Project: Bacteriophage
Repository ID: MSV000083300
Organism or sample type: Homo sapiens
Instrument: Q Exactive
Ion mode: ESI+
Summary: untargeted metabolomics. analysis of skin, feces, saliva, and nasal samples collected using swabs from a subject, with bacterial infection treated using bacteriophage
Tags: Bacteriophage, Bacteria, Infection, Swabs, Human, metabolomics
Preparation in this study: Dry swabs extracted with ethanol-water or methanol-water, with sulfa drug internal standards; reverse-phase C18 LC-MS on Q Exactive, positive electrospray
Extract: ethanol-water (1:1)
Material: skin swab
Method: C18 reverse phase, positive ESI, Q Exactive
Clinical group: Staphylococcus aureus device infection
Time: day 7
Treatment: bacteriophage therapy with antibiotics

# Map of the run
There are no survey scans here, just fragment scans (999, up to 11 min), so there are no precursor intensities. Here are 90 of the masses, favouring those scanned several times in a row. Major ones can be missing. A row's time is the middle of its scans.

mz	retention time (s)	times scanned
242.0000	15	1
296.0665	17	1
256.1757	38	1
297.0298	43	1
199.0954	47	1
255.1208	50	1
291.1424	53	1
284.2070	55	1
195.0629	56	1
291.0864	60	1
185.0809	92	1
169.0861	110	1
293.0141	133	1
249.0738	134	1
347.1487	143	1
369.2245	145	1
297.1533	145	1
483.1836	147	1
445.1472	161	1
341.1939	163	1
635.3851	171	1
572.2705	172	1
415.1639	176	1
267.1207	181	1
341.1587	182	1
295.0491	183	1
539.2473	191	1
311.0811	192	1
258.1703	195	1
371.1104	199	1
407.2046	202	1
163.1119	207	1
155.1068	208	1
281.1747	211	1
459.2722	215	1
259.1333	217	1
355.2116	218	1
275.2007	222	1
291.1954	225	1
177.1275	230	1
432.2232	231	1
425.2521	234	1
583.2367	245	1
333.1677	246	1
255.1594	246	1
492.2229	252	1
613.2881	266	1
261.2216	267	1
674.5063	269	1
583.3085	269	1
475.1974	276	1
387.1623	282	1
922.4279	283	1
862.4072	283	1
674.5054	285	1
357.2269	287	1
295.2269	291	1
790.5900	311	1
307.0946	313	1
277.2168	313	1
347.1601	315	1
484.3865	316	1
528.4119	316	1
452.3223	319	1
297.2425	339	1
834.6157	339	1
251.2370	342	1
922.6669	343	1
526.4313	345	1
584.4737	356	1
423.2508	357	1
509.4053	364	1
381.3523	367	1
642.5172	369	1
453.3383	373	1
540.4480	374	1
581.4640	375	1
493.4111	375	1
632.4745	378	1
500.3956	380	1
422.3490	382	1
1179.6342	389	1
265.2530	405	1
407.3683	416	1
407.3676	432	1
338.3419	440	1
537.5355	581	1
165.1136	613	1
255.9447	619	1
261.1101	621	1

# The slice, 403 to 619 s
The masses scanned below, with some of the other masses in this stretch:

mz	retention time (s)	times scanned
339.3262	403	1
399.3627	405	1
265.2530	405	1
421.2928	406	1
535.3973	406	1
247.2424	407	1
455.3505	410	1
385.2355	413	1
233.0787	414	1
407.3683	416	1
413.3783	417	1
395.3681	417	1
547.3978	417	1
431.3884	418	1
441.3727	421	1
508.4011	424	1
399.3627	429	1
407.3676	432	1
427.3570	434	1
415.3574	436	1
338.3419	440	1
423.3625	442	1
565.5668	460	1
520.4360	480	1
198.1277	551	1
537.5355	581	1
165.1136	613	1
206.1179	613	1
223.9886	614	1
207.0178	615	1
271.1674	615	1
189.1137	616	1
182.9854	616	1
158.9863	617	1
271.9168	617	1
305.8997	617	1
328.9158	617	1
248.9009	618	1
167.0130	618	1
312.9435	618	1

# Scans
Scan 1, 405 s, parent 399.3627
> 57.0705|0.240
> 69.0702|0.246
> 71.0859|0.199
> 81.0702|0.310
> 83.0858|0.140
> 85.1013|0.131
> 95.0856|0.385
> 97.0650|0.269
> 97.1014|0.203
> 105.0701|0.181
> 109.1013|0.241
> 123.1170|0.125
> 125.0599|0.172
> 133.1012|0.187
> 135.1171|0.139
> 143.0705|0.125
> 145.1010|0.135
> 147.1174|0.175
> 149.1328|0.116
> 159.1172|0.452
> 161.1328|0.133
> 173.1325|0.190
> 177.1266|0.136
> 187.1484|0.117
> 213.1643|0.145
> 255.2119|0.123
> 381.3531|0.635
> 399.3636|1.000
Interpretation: Composition C28H47O+; not identified further. Class: Steroids and steroid derivatives.
Peaks: 57.0705 = C4H9+ | 69.0702 = C5H9+ | 71.0859 = C5H11+ | 81.0702 = C6H9+ | 83.0858 = C6H11+ | 85.1013 = C6H13+ | 95.0856 = C7H11+ | 97.0650 = C6H9O+ | 97.1014 = C7H13+ | 105.0701 = C8H9+ | 109.1013 = C8H13+ | 123.1170 = C9H15+ | 133.1012 = C10H13+ | 135.1171 = C10H15+ | 145.1010 = C11H13+ | 147.1174 = C11H15+ | 149.1328 = C11H17+ | 159.1172 = C12H15+ | 161.1328 = C12H17+ | 173.1325 = C13H17+ | 187.1484 = C14H19+ | 213.1643 = C16H21+ | 255.2119 = C19H27+ | 381.3531 = C28H45+ | 399.3636 = C28H47O+ precursor

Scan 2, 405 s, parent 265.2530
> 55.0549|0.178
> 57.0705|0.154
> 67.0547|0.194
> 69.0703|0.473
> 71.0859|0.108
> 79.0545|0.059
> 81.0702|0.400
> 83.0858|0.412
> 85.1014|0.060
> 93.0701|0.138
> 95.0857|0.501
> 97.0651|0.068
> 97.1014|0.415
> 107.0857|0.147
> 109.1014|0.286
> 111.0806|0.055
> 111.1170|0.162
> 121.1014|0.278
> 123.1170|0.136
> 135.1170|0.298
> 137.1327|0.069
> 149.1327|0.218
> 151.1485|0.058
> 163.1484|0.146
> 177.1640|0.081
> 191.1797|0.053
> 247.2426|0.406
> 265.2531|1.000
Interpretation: Lipid FA 18:1 (C18H34O2, [M+H-H2O]+), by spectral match. Belongs to fatty acid.
Peaks: 55.0549 = C4H7+ | 57.0705 = C4H9+ | 67.0547 = C5H7+ | 69.0703 = C5H9+ | 71.0859 = C5H11+ | 79.0545 = C6H7+ | 81.0702 = C6H9+ | 83.0858 = C6H11+ | 85.1014 = C6H13+ | 93.0701 = C7H9+ | 95.0857 = C7H11+ | 97.0651 = C6H9O+ | 97.1014 = C7H13+ | 107.0857 = C8H11+ | 109.1014 = C8H13+ | 111.0806 = C7H11O+ | 111.1170 = C8H15+ | 121.1014 = C9H13+ | 123.1170 = C9H15+ | 135.1170 = C10H15+ | 137.1327 = C10H17+ | 149.1327 = C11H17+ | 151.1485 = C11H19+ | 163.1484 = C12H19+ | 177.1640 = C13H21+ | 191.1797 = C14H23+ | 247.2426 = C18H31+ | 265.2531 = C18H33O+ precursor

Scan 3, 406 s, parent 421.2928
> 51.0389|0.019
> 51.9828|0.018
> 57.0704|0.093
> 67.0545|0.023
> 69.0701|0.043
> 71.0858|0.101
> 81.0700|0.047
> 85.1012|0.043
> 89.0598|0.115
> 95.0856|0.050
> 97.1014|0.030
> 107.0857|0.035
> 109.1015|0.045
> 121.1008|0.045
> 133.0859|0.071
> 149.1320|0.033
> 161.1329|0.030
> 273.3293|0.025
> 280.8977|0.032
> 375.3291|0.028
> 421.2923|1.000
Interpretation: Ion formula probably C23H42NaO5+.
Peaks: 57.0704 = C4H9+ | 67.0545 = C5H7+ | 69.0701 = C5H9+ | 71.0858 = C5H11+ | 81.0700 = C6H9+ | 85.1012 = C6H13+ | 95.0856 = C7H11+ | 97.1014 = C7H13+ | 107.0857 = C8H11+ | 109.1015 = C8H13+ | 121.1008 = C9H13+ | 149.1320 = C11H17+ | 161.1329 = C12H17+ | 421.2923 = C23H42NaO5+ precursor

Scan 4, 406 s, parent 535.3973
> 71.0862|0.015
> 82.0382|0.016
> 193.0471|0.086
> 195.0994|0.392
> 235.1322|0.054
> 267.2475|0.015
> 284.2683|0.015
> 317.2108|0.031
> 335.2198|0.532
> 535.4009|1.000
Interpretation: Likely formula C30H56O6 ([M+Na]+, ion C30H56NaO6+).
Peaks: 193.0471 = C8H10NaO4+ | 195.0994 = C9H16NaO3+ | 335.2198 = C18H32NaO4+ | 535.4009 = C30H56NaO6+ precursor

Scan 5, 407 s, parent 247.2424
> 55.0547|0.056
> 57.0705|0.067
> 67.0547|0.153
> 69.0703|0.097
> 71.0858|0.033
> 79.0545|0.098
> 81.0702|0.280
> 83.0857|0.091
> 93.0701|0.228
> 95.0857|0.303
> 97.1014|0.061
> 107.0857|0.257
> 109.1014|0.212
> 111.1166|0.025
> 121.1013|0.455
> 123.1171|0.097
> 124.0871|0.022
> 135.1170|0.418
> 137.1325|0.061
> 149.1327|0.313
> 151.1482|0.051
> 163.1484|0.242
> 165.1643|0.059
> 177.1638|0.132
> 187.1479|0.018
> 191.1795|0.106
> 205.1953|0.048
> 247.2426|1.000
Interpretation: Elutes with scan 2, and together they fit one molecule, C18H34O2, as [M+H-H2O]+ there and [M+H-2H2O]+ here. That would make the ion C18H31+.
Peaks: 55.0547 = C4H7+ | 57.0705 = C4H9+ | 67.0547 = C5H7+ | 69.0703 = C5H9+ | 71.0858 = C5H11+ | 79.0545 = C6H7+ | 81.0702 = C6H9+ | 83.0857 = C6H11+ | 93.0701 = C7H9+ | 95.0857 = C7H11+ | 97.1014 = C7H13+ | 107.0857 = C8H11+ | 109.1014 = C8H13+ | 111.1166 = C8H15+ | 121.1013 = C9H13+ | 123.1171 = C9H15+ | 135.1170 = C10H15+ | 137.1325 = C10H17+ | 149.1327 = C11H17+ | 151.1482 = C11H19+ | 163.1484 = C12H19+ | 165.1643 = C12H21+ | 177.1638 = C13H21+ | 191.1795 = C14H23+ | 205.1953 = C15H25+ | 247.2426 = C18H31+ precursor

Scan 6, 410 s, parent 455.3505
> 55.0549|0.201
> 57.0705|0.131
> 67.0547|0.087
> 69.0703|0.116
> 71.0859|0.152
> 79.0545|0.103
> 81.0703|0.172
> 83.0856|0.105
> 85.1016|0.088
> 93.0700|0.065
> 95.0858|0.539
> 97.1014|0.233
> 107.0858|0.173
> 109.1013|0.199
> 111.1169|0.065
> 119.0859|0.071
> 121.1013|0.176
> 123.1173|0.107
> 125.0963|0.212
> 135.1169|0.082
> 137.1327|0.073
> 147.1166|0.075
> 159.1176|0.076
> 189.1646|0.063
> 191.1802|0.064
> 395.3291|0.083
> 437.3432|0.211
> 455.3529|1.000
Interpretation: The ion is best explained as C30H47O3+.
Peaks: 55.0549 = C4H7+ | 57.0705 = C4H9+ | 67.0547 = C5H7+ | 69.0703 = C5H9+ | 71.0859 = C5H11+ | 79.0545 = C6H7+ | 81.0703 = C6H9+ | 83.0856 = C6H11+ | 85.1016 = C6H13+ | 93.0700 = C7H9+ | 95.0858 = C7H11+ | 97.1014 = C7H13+ | 107.0858 = C8H11+ | 109.1013 = C8H13+ | 111.1169 = C8H15+ | 119.0859 = C9H11+ | 121.1013 = C9H13+ | 123.1173 = C9H15+ | 125.0963 = C8H13O+ | 135.1169 = C10H15+ | 137.1327 = C10H17+ | 147.1166 = C11H15+ | 159.1176 = C12H15+ | 189.1646 = C14H21+ | 191.1802 = C14H23+ | 437.3432 = C30H45O2+ | 455.3529 = C30H47O3+ precursor

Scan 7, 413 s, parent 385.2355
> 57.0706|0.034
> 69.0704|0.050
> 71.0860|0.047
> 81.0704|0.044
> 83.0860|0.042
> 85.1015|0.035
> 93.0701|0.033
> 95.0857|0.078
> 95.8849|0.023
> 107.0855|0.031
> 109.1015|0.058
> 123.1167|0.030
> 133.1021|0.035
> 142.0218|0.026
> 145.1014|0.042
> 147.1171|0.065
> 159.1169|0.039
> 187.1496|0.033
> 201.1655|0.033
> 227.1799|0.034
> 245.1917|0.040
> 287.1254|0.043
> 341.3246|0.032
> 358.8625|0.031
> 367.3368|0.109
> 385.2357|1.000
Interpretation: Likely formula C22H34O4 ([M+Na]+, ion C22H34NaO4+).
Peaks: 57.0706 = C4H9+ | 69.0704 = C5H9+ | 71.0860 = C5H11+ | 81.0704 = C6H9+ | 83.0860 = C6H11+ | 85.1015 = C6H13+ | 93.0701 = C7H9+ | 95.0857 = C7H11+ | 107.0855 = C8H11+ | 109.1015 = C8H13+ | 123.1167 = C9H15+ | 133.1021 = C10H13+ | 145.1014 = C11H13+ | 147.1171 = C11H15+ | 159.1169 = C12H15+ | 227.1799 = C17H23+ | 287.1254 = C15H20NaO4+ | 385.2357 = C22H34NaO4+ precursor
Structure candidates for C22H34O4 [M+Na]+, most likely first: Diheptyl phthalate, CCCCCCCOC(=O)c1ccccc1C(=O)OCCCCCCC, p=0.11 | diheptyl benzene-1,4-dicarboxylate, CCCCCCCOC(=O)c1ccc(C(=O)OCCCCCCC)cc1, p=0.08 | Diisoheptyl phthalate, CC(C)CCCCOC(=O)c1ccccc1C(=O)OCCCCC(C)C, p=0.04 | not listed, p=0.77

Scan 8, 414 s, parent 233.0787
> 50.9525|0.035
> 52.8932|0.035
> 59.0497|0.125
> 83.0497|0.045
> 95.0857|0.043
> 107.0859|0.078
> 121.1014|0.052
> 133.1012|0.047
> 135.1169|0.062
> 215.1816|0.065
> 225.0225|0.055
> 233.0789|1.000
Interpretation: Ion formula probably C11H14NaO4+. The call may need more than this one scan.
Peaks: 59.0497 = C3H7O+ | 83.0497 = C5H7O+ | 95.0857 = C7H11+ | 107.0859 = C8H11+ | 121.1014 = C9H13+ | 233.0789 = C11H14NaO4+ precursor

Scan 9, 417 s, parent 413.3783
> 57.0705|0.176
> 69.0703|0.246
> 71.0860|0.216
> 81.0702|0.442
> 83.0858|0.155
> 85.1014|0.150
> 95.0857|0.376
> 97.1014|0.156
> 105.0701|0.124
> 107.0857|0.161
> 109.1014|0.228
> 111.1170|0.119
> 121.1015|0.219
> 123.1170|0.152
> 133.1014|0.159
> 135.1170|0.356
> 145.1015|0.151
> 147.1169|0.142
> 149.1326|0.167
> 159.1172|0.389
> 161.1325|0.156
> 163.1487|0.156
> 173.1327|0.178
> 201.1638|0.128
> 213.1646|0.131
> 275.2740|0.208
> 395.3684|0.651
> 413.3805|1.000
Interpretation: Level 3: related to the [M+H-H2O]+ ion of 7alpha-Hydroxycholesterol, CC(C)CCCC(C)C1CCC2C3C(O)C=C4CC(O)CCC4(C)C3CCC12C, with +C2H4 (+28.0313 Da). That gives C29H49O+.
Peaks: 57.0705 = C4H9+ | 69.0703 = C5H9+ | 71.0860 = C5H11+ | 81.0702 = C6H9+ | 83.0858 = C6H11+ | 85.1014 = C6H13+ | 95.0857 = C7H11+ | 97.1014 = C7H13+ | 105.0701 = C8H9+ | 107.0857 = C8H11+ | 109.1014 = C8H13+ | 111.1170 = C8H15+ | 121.1015 = C9H13+ | 123.1170 = C9H15+ | 133.1014 = C10H13+ | 135.1170 = C10H15+ | 145.1015 = C11H13+ | 147.1169 = C11H15+ | 149.1326 = C11H17+ | 159.1172 = C12H15+ | 161.1325 = C12H17+ | 163.1487 = C12H19+ | 173.1327 = C13H17+ | 201.1638 = C15H21+ | 213.1646 = C16H21+ | 395.3684 = C29H47+ | 413.3805 = C29H49O+ precursor

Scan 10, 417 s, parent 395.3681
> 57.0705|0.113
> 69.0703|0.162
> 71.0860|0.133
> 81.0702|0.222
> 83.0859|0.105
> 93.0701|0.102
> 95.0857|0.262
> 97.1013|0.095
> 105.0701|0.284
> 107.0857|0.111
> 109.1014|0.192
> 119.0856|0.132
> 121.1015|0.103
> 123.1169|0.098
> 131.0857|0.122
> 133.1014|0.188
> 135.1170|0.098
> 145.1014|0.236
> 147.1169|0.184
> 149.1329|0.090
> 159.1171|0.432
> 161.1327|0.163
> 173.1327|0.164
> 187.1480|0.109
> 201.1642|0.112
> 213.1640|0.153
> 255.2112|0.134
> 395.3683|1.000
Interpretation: Likely formula C29H50O2 ([M+H-2H2O]+, ion C29H47+). Class: Steroids and steroid derivatives.
Peaks: 57.0705 = C4H9+ | 69.0703 = C5H9+ | 71.0860 = C5H11+ | 81.0702 = C6H9+ | 83.0859 = C6H11+ | 93.0701 = C7H9+ | 95.0857 = C7H11+ | 97.1013 = C7H13+ | 105.0701 = C8H9+ | 107.0857 = C8H11+ | 109.1014 = C8H13+ | 119.0856 = C9H11+ | 121.1015 = C9H13+ | 123.1169 = C9H15+ | 131.0857 = C10H11+ | 133.1014 = C10H13+ | 135.1170 = C10H15+ | 145.1014 = C11H13+ | 147.1169 = C11H15+ | 149.1329 = C11H17+ | 159.1171 = C12H15+ | 161.1327 = C12H17+ | 173.1327 = C13H17+ | 187.1480 = C14H19+ | 201.1642 = C15H21+ | 213.1640 = C16H21+ | 255.2112 = C19H27+ | 395.3683 = C29H47+ precursor

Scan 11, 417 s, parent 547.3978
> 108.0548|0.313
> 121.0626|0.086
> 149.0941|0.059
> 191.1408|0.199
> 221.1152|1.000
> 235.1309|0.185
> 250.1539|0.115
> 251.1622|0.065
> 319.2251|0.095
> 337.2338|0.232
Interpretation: Ion formula probably C31H56NaO6+. Another ion of the same compound would help confirm this.
Peaks: 121.0626 = C6H10NaO+ | 149.0941 = C8H14NaO+ | 191.1408 = C11H20NaO+ | 221.1152 = C11H18NaO3+ | 235.1309 = C12H20NaO3+ | 251.1622 = C13H24NaO3+ | 319.2251 = C18H32NaO3+

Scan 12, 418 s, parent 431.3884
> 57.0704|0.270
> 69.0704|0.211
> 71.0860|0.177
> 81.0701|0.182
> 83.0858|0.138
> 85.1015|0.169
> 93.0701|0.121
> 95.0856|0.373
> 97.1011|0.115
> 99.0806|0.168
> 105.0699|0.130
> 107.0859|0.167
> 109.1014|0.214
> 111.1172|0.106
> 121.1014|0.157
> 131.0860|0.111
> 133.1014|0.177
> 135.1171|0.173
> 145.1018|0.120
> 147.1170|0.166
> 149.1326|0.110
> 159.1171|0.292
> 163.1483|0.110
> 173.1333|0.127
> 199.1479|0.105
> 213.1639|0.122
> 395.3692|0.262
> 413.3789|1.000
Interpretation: Elutes with scan 10, and together they fit one molecule, C29H50O2, as [M+H-2H2O]+ there and [M+H]+ here. The ion is then C29H51O2+.
Peaks: 57.0704 = C4H9+ | 69.0704 = C5H9+ | 71.0860 = C5H11+ | 81.0701 = C6H9+ | 83.0858 = C6H11+ | 85.1015 = C6H13+ | 93.0701 = C7H9+ | 95.0856 = C7H11+ | 97.1011 = C7H13+ | 99.0806 = C6H11O+ | 105.0699 = C8H9+ | 107.0859 = C8H11+ | 109.1014 = C8H13+ | 111.1172 = C8H15+ | 121.1014 = C9H13+ | 131.0860 = C10H11+ | 133.1014 = C10H13+ | 135.1171 = C10H15+ | 145.1018 = C11H13+ | 147.1170 = C11H15+ | 149.1326 = C11H17+ | 159.1171 = C12H15+ | 163.1483 = C12H19+ | 173.1333 = C13H17+ | 199.1479 = C15H19+ | 213.1639 = C16H21+ | 395.3692 = C29H47+ | 413.3789 = C29H49O+
Structure candidates for C29H50O2 [M+H]+, most likely first: Stigmast-4-ene-3,6-diol, CCC(CCC(C)C1CCC2C3CC(O)C4=CC(O)CCC4(C)C3CCC12C)C(C)C, p=0.19 | CCC(CCC(C)C1CCC2C3CC4OC45CC(O)CCC5(C)C3CCC12C)C(C)C, p=0.04 | 24-Ethylcholest-14-ene-3,16-diol, CCC(CCC(C)C1C(O)C=C2C3CCC4CC(O)CCC4(C)C3CCC21C)C(C)C, p=0.04 | not listed, p=0.73

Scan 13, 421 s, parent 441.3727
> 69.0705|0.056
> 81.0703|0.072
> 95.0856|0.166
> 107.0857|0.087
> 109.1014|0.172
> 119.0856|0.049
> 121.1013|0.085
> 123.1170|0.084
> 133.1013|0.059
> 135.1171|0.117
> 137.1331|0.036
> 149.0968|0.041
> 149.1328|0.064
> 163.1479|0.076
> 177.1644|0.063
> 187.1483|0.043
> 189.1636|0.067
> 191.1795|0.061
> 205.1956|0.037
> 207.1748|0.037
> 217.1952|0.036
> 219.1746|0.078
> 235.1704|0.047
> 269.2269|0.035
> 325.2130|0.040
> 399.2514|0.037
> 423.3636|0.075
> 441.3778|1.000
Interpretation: C30H48O2, [M+H]+: 11-oxo-alpha-amyrin or an isomer (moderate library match). CC1CCC2(C)CCC3(C)C(=CC(=O)C4C5(C)CCC(O)C(C)(C)C5CCC43C)C2C1C. Compound class: Lipids and lipid-like molecules > Prenol lipids.
Peaks: 69.0705 = C5H9+ | 81.0703 = C6H9+ | 95.0856 = C7H11+ | 107.0857 = C8H11+ | 109.1014 = C8H13+ | 119.0856 = C9H11+ | 121.1013 = C9H13+ | 123.1170 = C9H15+ | 133.1013 = C10H13+ | 135.1171 = C10H15+ | 137.1331 = C10H17+ | 149.0968 = C10H13O+ | 149.1328 = C11H17+ | 163.1479 = C12H19+ | 177.1644 = C13H21+ | 187.1483 = C14H19+ | 189.1636 = C14H21+ | 191.1795 = C14H23+ | 235.1704 = C15H23O2+ | 269.2269 = C20H29+ | 423.3636 = C30H47O+ | 441.3778 = C30H49O2+ precursor

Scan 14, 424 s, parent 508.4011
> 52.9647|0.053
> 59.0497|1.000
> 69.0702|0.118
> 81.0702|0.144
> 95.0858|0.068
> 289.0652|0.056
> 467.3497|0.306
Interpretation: Low-mass fragments fit 95.0858 C7H11+, 81.0702 C6H9+, 69.0702 C5H9+, 59.0497 C3H7O+.

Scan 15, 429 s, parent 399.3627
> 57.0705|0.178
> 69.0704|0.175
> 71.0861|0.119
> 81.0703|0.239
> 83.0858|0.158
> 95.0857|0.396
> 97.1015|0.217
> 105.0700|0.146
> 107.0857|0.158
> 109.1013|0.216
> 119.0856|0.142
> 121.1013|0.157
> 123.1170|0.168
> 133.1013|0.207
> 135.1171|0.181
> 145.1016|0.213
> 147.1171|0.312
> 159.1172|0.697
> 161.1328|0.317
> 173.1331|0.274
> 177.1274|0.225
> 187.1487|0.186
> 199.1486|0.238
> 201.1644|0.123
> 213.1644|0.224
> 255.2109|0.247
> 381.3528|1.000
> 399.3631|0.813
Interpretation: Composition C28H47O+; not identified further. Class: Steroids and steroid derivatives.
Peaks: 57.0705 = C4H9+ | 69.0704 = C5H9+ | 71.0861 = C5H11+ | 81.0703 = C6H9+ | 83.0858 = C6H11+ | 95.0857 = C7H11+ | 97.1015 = C7H13+ | 105.0700 = C8H9+ | 107.0857 = C8H11+ | 109.1013 = C8H13+ | 119.0856 = C9H11+ | 121.1013 = C9H13+ | 123.1170 = C9H15+ | 133.1013 = C10H13+ | 135.1171 = C10H15+ | 145.1016 = C11H13+ | 147.1171 = C11H15+ | 159.1172 = C12H15+ | 161.1328 = C12H17+ | 173.1331 = C13H17+ | 177.1274 = C12H17O+ | 187.1487 = C14H19+ | 199.1486 = C15H19+ | 201.1644 = C15H21+ | 213.1644 = C16H21+ | 255.2109 = C19H27+ | 381.3528 = C28H45+ | 399.3631 = C28H47O+ precursor
Structure candidates, most likely first: ergosta-5,7-dien-3betabeta-ol, CC(C)C(C)CCC(C)C1CCC2C3=CC=C4CC(O)CCC4(C)C3CCC21C as [M+H]+, p=0.09 | CC(C)C(C)CCC(C)C1CCC2C3C(O)C(O)C4CC(O)CCC4(C)C3CCC12C as [M+H-2H2O]+ (in silico), p=0.03 | not listed, p=0.88

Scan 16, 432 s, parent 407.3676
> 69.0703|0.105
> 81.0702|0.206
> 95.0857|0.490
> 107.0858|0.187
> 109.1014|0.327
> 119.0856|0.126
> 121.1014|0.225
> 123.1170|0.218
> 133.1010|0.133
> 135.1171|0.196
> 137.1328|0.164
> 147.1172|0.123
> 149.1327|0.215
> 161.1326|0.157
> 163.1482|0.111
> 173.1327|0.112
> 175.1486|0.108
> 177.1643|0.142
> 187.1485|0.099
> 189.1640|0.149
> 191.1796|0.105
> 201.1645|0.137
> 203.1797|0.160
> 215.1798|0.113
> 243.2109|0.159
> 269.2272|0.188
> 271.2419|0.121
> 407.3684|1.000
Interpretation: Composition C30H47+; not identified further.
Peaks: 69.0703 = C5H9+ | 81.0702 = C6H9+ | 95.0857 = C7H11+ | 107.0858 = C8H11+ | 109.1014 = C8H13+ | 119.0856 = C9H11+ | 121.1014 = C9H13+ | 123.1170 = C9H15+ | 133.1010 = C10H13+ | 135.1171 = C10H15+ | 137.1328 = C10H17+ | 147.1172 = C11H15+ | 149.1327 = C11H17+ | 161.1326 = C12H17+ | 163.1482 = C12H19+ | 173.1327 = C13H17+ | 175.1486 = C13H19+ | 177.1643 = C13H21+ | 187.1485 = C14H19+ | 189.1640 = C14H21+ | 191.1796 = C14H23+ | 201.1645 = C15H21+ | 203.1797 = C15H23+ | 215.1798 = C16H23+ | 243.2109 = C18H27+ | 269.2272 = C20H29+ | 271.2419 = C20H31+ | 407.3684 = C30H47+ precursor

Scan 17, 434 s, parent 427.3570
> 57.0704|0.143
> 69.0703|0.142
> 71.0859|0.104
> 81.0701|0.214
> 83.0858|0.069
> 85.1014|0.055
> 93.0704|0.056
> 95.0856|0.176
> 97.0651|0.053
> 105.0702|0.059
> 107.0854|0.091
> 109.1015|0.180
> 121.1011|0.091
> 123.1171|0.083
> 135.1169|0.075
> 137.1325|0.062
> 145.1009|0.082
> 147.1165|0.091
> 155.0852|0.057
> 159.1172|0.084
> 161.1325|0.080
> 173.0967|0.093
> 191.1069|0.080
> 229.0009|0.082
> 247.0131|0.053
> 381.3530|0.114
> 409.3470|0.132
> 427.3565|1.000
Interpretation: Composition C29H47O2+; not identified further. Class: Steroids and steroid derivatives.
Peaks: 57.0704 = C4H9+ | 69.0703 = C5H9+ | 71.0859 = C5H11+ | 81.0701 = C6H9+ | 83.0858 = C6H11+ | 85.1014 = C6H13+ | 93.0704 = C7H9+ | 95.0856 = C7H11+ | 97.0651 = C6H9O+ | 105.0702 = C8H9+ | 107.0854 = C8H11+ | 109.1015 = C8H13+ | 121.1011 = C9H13+ | 123.1171 = C9H15+ | 135.1169 = C10H15+ | 137.1325 = C10H17+ | 145.1009 = C11H13+ | 147.1165 = C11H15+ | 155.0852 = C12H11+ | 159.1172 = C12H15+ | 161.1325 = C12H17+ | 173.0967 = C12H13O+ | 191.1069 = C12H15O2+ | 381.3530 = C28H45+ | 409.3470 = C29H45O+ | 427.3565 = C29H47O2+ precursor
Structure candidates for C29H46O2 [M+H]+, most likely first: Stigmast-4-ene-3,6-dione, CCC(CCC(C)C1CCC2C3CC(=O)C4=CC(=O)CCC4(C)C3CCC12C)C(C)C, p=0.33 | CC(C)CCCC(C)C1CCC2C3CCC4CC5=C(COC5=O)CC4(C)C3CCC12C, p=0.05 | CCC(CCC(C)C1CCC2(C)C1CCC1C2CC(=O)C2=CC(=O)CCC21C)C(C)C, p=0.04 | not listed, p=0.58

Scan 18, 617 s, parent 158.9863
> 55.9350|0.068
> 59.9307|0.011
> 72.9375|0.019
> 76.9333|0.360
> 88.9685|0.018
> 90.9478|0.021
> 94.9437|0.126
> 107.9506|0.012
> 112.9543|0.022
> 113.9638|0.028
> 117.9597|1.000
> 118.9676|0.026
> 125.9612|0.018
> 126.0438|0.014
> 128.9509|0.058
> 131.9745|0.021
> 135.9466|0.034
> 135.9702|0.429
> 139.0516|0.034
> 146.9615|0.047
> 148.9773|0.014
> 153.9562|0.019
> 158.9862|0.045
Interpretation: Likely inorganic or metal-containing ion.

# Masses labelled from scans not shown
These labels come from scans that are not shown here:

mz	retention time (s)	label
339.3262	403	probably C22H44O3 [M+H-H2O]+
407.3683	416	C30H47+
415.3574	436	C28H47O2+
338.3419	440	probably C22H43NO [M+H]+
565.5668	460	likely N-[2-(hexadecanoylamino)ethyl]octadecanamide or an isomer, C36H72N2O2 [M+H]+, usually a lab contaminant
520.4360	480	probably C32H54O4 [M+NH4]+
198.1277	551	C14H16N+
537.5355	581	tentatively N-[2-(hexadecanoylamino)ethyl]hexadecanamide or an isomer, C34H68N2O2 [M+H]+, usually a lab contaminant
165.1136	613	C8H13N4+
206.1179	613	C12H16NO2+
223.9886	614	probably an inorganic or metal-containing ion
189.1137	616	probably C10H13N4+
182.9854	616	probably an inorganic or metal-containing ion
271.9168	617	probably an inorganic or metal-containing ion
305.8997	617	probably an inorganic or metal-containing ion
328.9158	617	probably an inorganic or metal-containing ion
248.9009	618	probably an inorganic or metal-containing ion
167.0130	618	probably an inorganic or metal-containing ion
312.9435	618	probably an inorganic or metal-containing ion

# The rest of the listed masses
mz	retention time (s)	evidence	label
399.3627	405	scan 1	C28H47O+
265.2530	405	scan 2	putatively FA 18:1, C18H34O2 [M+H-H2O]+
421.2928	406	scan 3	tentatively C23H42NaO5+
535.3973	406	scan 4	probably C30H56O6 [M+Na]+
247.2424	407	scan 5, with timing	probably [M+H-2H2O]+ of the molecule that gives 265.2530 (putatively FA 18:1)
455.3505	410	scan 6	C30H47O3+
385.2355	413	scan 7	probably C22H34O4 [M+Na]+
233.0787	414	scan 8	tentatively C11H14NaO4+
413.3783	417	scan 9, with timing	probably [M+H-H2O]+ of the molecule that gives 431.3884 (C29H50O2)
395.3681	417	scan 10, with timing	probably [M+H-2H2O]+ of the molecule that gives 431.3884 (C29H50O2)
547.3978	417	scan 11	tentatively C31H56NaO6+
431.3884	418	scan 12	probably C29H50O2 [M+H]+
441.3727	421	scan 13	tentatively 11-oxo-alpha-amyrin or an isomer, C30H48O2 [M+H]+
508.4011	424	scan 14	unknown
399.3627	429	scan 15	C28H47O+
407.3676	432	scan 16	C30H47+
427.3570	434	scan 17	C29H47O2+
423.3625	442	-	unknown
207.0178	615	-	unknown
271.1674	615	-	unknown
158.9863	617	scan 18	probably an inorganic or metal-containing ion

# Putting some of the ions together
- At 405 s, 2 masses probably come from one molecule, putatively FA 18:1 (C18H34O2): 265.2530 [M+H-H2O]+ and 247.2424 [M+H-2H2O]+.
- At 418 s, 3 masses probably come from one molecule, C29H50O2: 431.3884 [M+H]+, 413.3783 [M+H-H2O]+ and 395.3681 [M+H-2H2O]+.